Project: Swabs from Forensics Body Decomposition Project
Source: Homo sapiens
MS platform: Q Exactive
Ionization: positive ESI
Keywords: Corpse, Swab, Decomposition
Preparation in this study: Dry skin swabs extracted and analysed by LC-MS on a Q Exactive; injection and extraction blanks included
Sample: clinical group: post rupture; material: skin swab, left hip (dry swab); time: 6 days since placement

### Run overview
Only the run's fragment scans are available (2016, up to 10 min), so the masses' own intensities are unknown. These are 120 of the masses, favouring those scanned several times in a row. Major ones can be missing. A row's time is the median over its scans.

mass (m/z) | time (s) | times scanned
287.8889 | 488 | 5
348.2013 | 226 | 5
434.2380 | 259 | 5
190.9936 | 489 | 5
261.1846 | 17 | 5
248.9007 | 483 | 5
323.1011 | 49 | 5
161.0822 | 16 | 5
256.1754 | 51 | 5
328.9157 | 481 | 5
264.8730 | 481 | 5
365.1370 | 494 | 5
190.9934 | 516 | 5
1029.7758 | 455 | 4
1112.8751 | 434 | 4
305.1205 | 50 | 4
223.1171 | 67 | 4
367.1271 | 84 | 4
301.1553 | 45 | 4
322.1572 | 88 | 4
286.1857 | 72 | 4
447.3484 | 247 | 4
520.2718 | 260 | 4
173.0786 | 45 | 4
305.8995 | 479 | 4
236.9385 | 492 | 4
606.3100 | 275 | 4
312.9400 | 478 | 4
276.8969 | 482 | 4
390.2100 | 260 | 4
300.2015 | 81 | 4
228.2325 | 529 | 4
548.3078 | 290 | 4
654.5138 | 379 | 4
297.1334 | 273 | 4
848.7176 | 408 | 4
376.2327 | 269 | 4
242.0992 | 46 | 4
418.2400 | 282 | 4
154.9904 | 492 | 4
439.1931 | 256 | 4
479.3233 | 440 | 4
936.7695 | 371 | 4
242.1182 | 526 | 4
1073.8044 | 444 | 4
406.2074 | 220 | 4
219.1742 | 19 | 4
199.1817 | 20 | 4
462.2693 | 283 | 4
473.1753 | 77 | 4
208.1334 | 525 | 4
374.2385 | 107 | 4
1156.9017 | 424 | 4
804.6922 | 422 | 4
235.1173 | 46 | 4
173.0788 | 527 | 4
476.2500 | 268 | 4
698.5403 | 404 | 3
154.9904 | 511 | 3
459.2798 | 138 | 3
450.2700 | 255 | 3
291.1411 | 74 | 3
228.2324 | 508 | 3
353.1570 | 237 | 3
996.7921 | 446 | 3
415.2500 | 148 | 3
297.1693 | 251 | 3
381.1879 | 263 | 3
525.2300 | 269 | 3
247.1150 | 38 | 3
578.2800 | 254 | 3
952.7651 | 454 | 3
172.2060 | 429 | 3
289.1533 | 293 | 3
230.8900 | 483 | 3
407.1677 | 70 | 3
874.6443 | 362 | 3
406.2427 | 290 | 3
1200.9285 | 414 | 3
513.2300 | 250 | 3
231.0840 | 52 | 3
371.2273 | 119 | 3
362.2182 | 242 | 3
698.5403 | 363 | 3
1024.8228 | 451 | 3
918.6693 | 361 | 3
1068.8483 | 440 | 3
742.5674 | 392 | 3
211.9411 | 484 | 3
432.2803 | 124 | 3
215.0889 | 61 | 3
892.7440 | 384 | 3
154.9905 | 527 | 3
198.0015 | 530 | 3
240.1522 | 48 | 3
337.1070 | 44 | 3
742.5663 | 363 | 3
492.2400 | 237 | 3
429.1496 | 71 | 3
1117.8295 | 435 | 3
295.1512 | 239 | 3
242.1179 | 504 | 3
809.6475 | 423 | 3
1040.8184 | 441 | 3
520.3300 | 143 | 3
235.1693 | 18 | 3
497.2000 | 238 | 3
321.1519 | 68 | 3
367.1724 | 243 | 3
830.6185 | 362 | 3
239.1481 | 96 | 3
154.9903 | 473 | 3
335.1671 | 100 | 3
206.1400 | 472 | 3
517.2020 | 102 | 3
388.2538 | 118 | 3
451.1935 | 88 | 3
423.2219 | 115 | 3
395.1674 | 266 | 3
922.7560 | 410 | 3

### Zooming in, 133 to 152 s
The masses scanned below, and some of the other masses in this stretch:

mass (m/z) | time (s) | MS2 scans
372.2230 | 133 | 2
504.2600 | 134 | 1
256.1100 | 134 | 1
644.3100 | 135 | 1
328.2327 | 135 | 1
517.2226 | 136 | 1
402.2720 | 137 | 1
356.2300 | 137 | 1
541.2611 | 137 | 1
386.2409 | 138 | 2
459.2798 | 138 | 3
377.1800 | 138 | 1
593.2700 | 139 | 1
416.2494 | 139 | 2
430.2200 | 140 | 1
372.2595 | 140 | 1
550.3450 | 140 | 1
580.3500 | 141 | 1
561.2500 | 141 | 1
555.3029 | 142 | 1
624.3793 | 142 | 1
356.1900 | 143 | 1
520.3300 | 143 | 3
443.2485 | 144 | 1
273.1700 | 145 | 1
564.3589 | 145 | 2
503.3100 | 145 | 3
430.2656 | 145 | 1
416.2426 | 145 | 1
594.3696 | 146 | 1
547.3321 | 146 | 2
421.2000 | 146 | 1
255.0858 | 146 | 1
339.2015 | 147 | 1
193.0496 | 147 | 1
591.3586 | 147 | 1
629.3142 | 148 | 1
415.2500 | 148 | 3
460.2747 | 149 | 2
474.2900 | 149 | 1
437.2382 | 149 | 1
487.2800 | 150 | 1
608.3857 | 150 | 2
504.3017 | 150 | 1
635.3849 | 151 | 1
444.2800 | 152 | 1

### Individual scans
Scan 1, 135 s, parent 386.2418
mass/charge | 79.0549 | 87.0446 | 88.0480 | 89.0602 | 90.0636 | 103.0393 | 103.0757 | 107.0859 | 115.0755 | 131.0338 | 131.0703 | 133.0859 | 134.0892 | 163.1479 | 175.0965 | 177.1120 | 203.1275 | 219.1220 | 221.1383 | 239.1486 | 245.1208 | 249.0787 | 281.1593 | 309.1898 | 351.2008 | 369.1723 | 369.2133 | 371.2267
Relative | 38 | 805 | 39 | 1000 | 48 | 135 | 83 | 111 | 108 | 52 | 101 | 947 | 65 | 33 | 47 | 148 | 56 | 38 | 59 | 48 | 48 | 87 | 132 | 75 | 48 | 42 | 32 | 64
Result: Ion formula probably C16H36NO9+. A better scan would help confirm this.

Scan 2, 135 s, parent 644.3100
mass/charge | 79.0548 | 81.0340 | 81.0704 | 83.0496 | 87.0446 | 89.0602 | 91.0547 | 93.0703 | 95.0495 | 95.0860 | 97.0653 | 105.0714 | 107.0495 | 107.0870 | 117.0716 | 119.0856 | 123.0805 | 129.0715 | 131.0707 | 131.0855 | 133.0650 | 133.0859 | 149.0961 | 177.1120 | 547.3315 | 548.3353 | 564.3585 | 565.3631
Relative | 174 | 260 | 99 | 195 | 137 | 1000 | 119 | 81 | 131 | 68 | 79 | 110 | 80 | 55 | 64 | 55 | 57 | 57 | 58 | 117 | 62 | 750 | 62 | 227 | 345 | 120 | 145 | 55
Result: Fragments with one fitting formula: 131.0855 C10H11+, 91.0547 C7H7+, 89.0602 C4H9O2+, 87.0446 C4H7O2+, 79.0548 C6H7+. No formula scored well. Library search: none.

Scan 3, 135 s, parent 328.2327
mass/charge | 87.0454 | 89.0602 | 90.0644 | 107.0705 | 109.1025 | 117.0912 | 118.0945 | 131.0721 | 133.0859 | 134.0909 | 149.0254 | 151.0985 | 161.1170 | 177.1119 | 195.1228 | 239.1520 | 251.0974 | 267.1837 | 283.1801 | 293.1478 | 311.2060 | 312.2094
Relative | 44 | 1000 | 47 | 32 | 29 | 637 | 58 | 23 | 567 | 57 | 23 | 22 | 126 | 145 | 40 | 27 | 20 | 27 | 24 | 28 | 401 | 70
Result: Losses from the precursor: NH3 to 311.2060. [M+NH4]+ of C14H30O7, probably CCOCCOCCOCCOCCOCCOCCO. Likely class: Organooxygen compounds.
Ranked candidates for C14H30O7 [M+NH4]+:
- CCOCCOCCOCCOCCOCCOCCO: 72%
- none of these: 28%

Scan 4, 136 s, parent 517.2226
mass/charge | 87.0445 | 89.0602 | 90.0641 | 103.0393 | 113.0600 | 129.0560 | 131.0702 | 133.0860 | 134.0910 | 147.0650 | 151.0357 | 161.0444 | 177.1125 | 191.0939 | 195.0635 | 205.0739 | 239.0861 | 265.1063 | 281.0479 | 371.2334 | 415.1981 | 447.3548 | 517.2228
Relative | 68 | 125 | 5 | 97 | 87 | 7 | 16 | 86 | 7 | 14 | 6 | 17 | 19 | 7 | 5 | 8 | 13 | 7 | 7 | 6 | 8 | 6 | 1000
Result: Fragments with one fitting formula: 103.0393 C4H7O3+, 89.0602 C4H9O2+, 87.0445 C4H7O2+. No formula scored well. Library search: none.

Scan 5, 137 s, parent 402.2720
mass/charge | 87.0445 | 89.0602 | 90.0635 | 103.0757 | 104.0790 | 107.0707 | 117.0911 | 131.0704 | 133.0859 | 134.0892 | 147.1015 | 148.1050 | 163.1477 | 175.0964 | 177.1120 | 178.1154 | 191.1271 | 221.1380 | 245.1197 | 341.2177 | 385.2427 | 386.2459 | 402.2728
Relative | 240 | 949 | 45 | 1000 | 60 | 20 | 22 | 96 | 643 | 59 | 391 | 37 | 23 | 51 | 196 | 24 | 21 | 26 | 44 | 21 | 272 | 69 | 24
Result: [M+NH4]+ of C17H36O9; a weak lead is COCCOCCOCCOCCOCCOCCOCCOCCO or something close to it. Likely class: Organooxygen compounds.
Ranked candidates for C17H36O9 [M+NH4]+:
- COCCOCCOCCOCCOCCOCCOCCOCCO: 42%
- none of these: 58%

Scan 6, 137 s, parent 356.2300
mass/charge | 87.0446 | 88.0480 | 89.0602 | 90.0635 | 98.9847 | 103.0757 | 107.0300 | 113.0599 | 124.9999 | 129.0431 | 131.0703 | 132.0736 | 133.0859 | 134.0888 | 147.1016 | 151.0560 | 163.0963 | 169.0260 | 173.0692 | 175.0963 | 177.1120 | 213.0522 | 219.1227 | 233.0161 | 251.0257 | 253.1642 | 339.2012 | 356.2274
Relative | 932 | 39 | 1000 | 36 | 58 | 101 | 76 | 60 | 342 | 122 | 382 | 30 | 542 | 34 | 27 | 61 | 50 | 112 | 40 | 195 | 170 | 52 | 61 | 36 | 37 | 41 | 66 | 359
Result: Likely formula C15H30O8 ([M+NH4]+, ion C15H34NO8+).
Ranked candidates for C15H30O8 [M+NH4]+:
- COCCOCCOCCOCCOCCOCCC(=O)OC: 40%
- COCCOCCOCCOCCOCCOCCOCC=O: 4%
- none of these: 56%

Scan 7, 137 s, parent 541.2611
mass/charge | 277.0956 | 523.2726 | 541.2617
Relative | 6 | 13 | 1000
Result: Composition C22H46KO12+; not identified further. This ion alone may not settle the call.

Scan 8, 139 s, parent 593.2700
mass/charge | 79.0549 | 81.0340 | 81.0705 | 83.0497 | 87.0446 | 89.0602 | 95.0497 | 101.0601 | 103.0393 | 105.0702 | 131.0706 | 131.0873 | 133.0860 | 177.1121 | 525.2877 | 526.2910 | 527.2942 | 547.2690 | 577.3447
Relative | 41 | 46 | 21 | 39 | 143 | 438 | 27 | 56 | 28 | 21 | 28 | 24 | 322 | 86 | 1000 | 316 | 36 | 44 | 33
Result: Fragments with one fitting formula: 89.0602 C4H9O2+, 87.0446 C4H7O2+. No formula scored well. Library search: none.

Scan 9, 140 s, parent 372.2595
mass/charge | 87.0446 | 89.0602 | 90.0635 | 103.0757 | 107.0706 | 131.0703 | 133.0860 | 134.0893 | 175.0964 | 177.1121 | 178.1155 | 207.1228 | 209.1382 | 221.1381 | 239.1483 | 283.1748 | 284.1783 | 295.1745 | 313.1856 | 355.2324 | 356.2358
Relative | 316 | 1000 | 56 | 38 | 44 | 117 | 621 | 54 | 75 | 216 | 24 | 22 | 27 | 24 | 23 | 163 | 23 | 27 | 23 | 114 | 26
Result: Losses from the precursor: NH3 to 355.2324. Likely formula C16H34O8 ([M+NH4]+, ion C16H38NO8+). Likely class: Organooxygen compounds.

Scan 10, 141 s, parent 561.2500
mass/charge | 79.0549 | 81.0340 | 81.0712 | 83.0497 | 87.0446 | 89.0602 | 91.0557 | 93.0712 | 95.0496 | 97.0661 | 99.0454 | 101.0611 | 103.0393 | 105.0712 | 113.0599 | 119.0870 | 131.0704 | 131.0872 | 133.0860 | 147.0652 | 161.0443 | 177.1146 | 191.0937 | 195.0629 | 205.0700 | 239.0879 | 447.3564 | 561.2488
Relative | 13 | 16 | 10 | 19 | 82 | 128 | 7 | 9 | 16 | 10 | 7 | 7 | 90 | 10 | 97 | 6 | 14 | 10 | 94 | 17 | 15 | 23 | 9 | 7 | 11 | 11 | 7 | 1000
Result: Fragments with one fitting formula: 105.0712 C8H9+, 103.0393 C4H7O3+, 89.0602 C4H9O2+, 87.0446 C4H7O2+, 79.0549 C6H7+. Candidate ion formulas, none certain: C21H41N2O15+, score 0.20. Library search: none.

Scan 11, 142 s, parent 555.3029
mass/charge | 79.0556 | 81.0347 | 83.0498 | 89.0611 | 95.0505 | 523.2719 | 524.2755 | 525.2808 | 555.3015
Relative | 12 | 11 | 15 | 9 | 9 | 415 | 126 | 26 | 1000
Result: Ion formula probably C23H48NaO13+. This ion alone may not settle the call.

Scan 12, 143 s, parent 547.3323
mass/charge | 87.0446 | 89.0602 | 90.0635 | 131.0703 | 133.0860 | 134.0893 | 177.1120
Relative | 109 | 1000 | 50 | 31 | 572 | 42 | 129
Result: [M+H]+ of C24H50O13, probably dodecaethylene glycol, OCCOCCOCCOCCOCCOCCOCCOCCOCCOCCOCCOCCO. Likely class: Organooxygen compounds.
Ranked candidates for C24H50O13 [M+H]+:
- dodecaethylene glycol, OCCOCCOCCOCCOCCOCCOCCOCCOCCOCCOCCOCCO: 84%
- none of these: 16%

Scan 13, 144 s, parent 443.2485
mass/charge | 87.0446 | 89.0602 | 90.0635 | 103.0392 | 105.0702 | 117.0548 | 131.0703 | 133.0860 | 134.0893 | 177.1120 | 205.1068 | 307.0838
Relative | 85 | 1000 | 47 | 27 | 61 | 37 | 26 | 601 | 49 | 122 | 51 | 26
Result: Likely formula C19H38O11 ([M+H]+, ion C19H39O11+).
Ranked candidates for C19H38O11 [M+H]+:
- O=C(O)CCOCCOCCOCCOCCOCCOCCOCCOCCO: 17%
- O=COCCOCCOCCOCCOCCOCCOCCOCCOCCO (in silico): 14%
- COC(=O)COCCOCCOCCOCCOCCOCCOCCOCCO: 3%
- none of these: 66%

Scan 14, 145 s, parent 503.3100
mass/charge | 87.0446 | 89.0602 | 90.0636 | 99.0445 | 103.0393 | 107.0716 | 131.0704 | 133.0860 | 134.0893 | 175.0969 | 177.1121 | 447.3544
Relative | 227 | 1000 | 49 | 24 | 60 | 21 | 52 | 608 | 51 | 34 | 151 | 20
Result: Neutral formula C22H46O12 ([M+H]+); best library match undecaethylene glycol, SMILES OCCOCCOCCOCCOCCOCCOCCOCCOCCOCCOCCO. Isomers are not excluded. Compound class: Organic oxygen compounds > Organooxygen compounds.

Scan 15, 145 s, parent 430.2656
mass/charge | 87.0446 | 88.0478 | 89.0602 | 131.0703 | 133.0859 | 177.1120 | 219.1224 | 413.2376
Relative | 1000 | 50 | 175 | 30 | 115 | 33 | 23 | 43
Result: Likely formula C18H36O10 ([M+NH4]+, ion C18H40NO10+).
Ranked candidates for C18H36O10 [M+NH4]+:
- CC(=O)OCCOCCOCCOCCOCCOCCOCCOCCO (in silico): 19%
- OCCOCCOCCOC=COCCOCCOCCOCCOCCO: 4%
- none of these: 77%

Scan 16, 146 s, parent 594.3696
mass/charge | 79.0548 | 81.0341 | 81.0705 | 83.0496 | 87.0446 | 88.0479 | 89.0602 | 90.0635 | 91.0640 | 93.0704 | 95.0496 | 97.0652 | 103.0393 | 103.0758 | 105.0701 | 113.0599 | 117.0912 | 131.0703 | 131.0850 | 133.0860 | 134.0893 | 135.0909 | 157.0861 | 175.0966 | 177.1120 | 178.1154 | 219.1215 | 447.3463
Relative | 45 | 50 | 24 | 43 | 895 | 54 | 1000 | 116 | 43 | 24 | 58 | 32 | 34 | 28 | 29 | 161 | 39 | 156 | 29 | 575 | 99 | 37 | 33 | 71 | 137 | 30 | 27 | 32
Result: Likely formula C25H52O14 ([M+NH4]+, ion C25H56NO14+).

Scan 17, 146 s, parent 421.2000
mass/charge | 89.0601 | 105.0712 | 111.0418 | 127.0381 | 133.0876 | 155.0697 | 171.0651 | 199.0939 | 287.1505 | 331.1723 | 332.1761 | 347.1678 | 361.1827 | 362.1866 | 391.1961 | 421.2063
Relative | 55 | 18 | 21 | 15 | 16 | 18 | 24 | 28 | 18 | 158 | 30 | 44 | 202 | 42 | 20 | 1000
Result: Fragments with one fitting formula: 105.0712 C8H9+, 89.0601 C4H9O2+. No formula scored well. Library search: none.

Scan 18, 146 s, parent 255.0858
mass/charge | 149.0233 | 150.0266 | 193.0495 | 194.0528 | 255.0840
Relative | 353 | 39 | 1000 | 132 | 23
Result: Likely formula C12H14O6 ([M+H]+, ion C12H15O6+). Likely class: Benzene and substituted derivatives.
Ranked candidates for C12H14O6 [M+H]+:
- Bis(2-Hydroxyethyl) terephthalate, O=C(OCCO)c1ccc(C(=O)OCCO)cc1: 31%
- bis(2-hydroxyethyl) benzene-1,2-dicarboxylate, O=C(OCCO)c1ccccc1C(=O)OCCO: 16%
- none of these: 53%

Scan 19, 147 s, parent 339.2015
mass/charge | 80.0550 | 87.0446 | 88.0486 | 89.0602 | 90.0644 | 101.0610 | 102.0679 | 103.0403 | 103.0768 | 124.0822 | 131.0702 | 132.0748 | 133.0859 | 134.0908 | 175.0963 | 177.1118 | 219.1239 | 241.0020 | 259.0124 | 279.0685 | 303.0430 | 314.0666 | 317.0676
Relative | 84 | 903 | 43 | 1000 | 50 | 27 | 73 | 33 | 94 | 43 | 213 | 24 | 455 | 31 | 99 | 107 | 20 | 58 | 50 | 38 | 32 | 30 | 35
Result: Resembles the [M+H]+ spectrum of Hexaethylene glycol (OCCOCCOCCOCCOCCOCCO, m/z 283.1751); the precursor differs by +C3H4O. That gives C15H30O8 ([M+H]+). The scaffold is a hypothesis.

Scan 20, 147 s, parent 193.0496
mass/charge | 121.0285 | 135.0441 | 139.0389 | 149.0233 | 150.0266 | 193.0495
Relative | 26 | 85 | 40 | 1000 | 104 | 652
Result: Composition C10H9O4+; not identified further.

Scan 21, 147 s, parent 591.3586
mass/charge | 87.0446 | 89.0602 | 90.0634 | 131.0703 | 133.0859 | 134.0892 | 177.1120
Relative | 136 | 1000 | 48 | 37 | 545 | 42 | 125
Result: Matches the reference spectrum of HO-PEG13-OH. Formula C26H54O14, ion [M+H]+, structure OCCOCCOCCOCCOCCOCCOCCOCCOCCOCCOCCOCCOCCO. Isomers are not excluded.

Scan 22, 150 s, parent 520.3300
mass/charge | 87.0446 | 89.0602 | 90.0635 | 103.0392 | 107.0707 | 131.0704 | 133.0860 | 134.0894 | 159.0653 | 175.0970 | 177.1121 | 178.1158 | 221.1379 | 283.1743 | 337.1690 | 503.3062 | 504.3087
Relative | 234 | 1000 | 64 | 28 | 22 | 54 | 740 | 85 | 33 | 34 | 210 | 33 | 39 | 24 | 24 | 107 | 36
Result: C22H46O12, seen as [M+NH4]+. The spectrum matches undecaethylene glycol, OCCOCCOCCOCCOCCOCCOCCOCCOCCOCCOCCO (MSI level 2). (Organooxygen compounds)

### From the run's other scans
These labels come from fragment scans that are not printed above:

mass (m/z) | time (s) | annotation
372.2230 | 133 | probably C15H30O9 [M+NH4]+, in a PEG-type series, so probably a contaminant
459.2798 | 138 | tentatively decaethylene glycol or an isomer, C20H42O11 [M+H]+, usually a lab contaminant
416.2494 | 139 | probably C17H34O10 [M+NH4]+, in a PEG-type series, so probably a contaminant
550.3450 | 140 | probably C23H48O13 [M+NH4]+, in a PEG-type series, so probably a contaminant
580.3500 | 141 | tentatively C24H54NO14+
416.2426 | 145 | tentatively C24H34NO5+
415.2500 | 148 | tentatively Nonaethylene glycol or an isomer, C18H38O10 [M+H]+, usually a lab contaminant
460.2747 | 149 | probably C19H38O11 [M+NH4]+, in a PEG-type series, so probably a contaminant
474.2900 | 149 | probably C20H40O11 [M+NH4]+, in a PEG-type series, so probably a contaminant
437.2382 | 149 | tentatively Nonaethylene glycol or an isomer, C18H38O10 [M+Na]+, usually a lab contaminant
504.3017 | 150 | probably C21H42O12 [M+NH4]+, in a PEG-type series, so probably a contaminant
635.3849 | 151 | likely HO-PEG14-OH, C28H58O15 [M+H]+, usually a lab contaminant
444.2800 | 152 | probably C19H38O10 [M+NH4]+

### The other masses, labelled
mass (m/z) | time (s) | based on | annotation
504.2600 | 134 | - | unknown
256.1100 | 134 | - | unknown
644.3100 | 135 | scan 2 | unknown
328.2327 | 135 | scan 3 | likely CCOCCOCCOCCOCCOCCOCCO, C14H30O7 [M+NH4]+, usually a lab contaminant
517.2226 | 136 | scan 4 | unknown
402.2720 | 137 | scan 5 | tentatively COCCOCCOCCOCCOCCOCCOCCOCCO or an isomer, C17H36O9 [M+NH4]+, usually a lab contaminant
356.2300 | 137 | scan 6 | probably C15H30O8 [M+NH4]+
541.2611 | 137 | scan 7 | probably C22H46KO12+
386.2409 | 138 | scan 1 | tentatively C16H36NO9+, in a PEG-type series, so probably a contaminant
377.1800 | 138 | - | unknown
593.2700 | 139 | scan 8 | unknown
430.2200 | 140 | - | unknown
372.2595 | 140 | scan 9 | probably C16H34O8 [M+NH4]+
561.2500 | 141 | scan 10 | unknown
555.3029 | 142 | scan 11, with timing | probably [M+Na]+ of the molecule that gives 550.3450 (C23H48O13), in a PEG-type series, so probably a contaminant
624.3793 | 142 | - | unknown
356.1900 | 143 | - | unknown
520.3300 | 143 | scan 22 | putatively undecaethylene glycol, C22H46O12 [M+NH4]+, usually a lab contaminant
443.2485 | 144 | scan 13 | probably C19H38O11 [M+H]+, in a PEG-type series, so probably a contaminant
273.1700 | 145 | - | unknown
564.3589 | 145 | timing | probably [M+NH4]+ of the molecule that gives 547.3321 (likely dodecaethylene glycol), usually a lab contaminant
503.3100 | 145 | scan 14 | putatively undecaethylene glycol, C22H46O12 [M+H]+, usually a lab contaminant
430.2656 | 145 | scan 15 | probably C18H36O10 [M+NH4]+, in a PEG-type series, so probably a contaminant
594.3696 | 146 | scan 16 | probably C25H52O14 [M+NH4]+, in a PEG-type series, so probably a contaminant
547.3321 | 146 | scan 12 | likely dodecaethylene glycol, C24H50O13 [M+H]+, usually a lab contaminant
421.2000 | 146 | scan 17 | unknown
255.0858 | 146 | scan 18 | probably C12H14O6 [M+H]+
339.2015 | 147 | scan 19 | probably C15H30O8 [M+H]+
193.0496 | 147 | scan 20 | C10H9O4+
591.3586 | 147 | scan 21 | putatively HO-PEG13-OH, C26H54O14 [M+H]+, usually a lab contaminant
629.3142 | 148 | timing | probably [M+K]+ of the molecule that gives 591.3586 (putatively HO-PEG13-OH), usually a lab contaminant
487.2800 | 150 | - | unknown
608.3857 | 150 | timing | probably [M+NH4]+ of the molecule that gives 591.3586 (putatively HO-PEG13-OH), usually a lab contaminant

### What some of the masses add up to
- At 140 s, 2 masses probably come from one molecule, C23H48O13, in a PEG-type series, so probably a contaminant: 550.3450 [M+NH4]+ and 555.3029 [M+Na]+.
- At 146 s, 2 masses probably come from one molecule, likely dodecaethylene glycol (C24H50O13), usually a lab contaminant: 547.3321 [M+H]+ and 564.3589 [M+NH4]+.
- At 147 s, 3 masses probably come from one molecule, putatively HO-PEG13-OH (C26H54O14), usually a lab contaminant: 591.3586 [M+H]+, 608.3857 [M+NH4]+ and 629.3142 [M+K]+.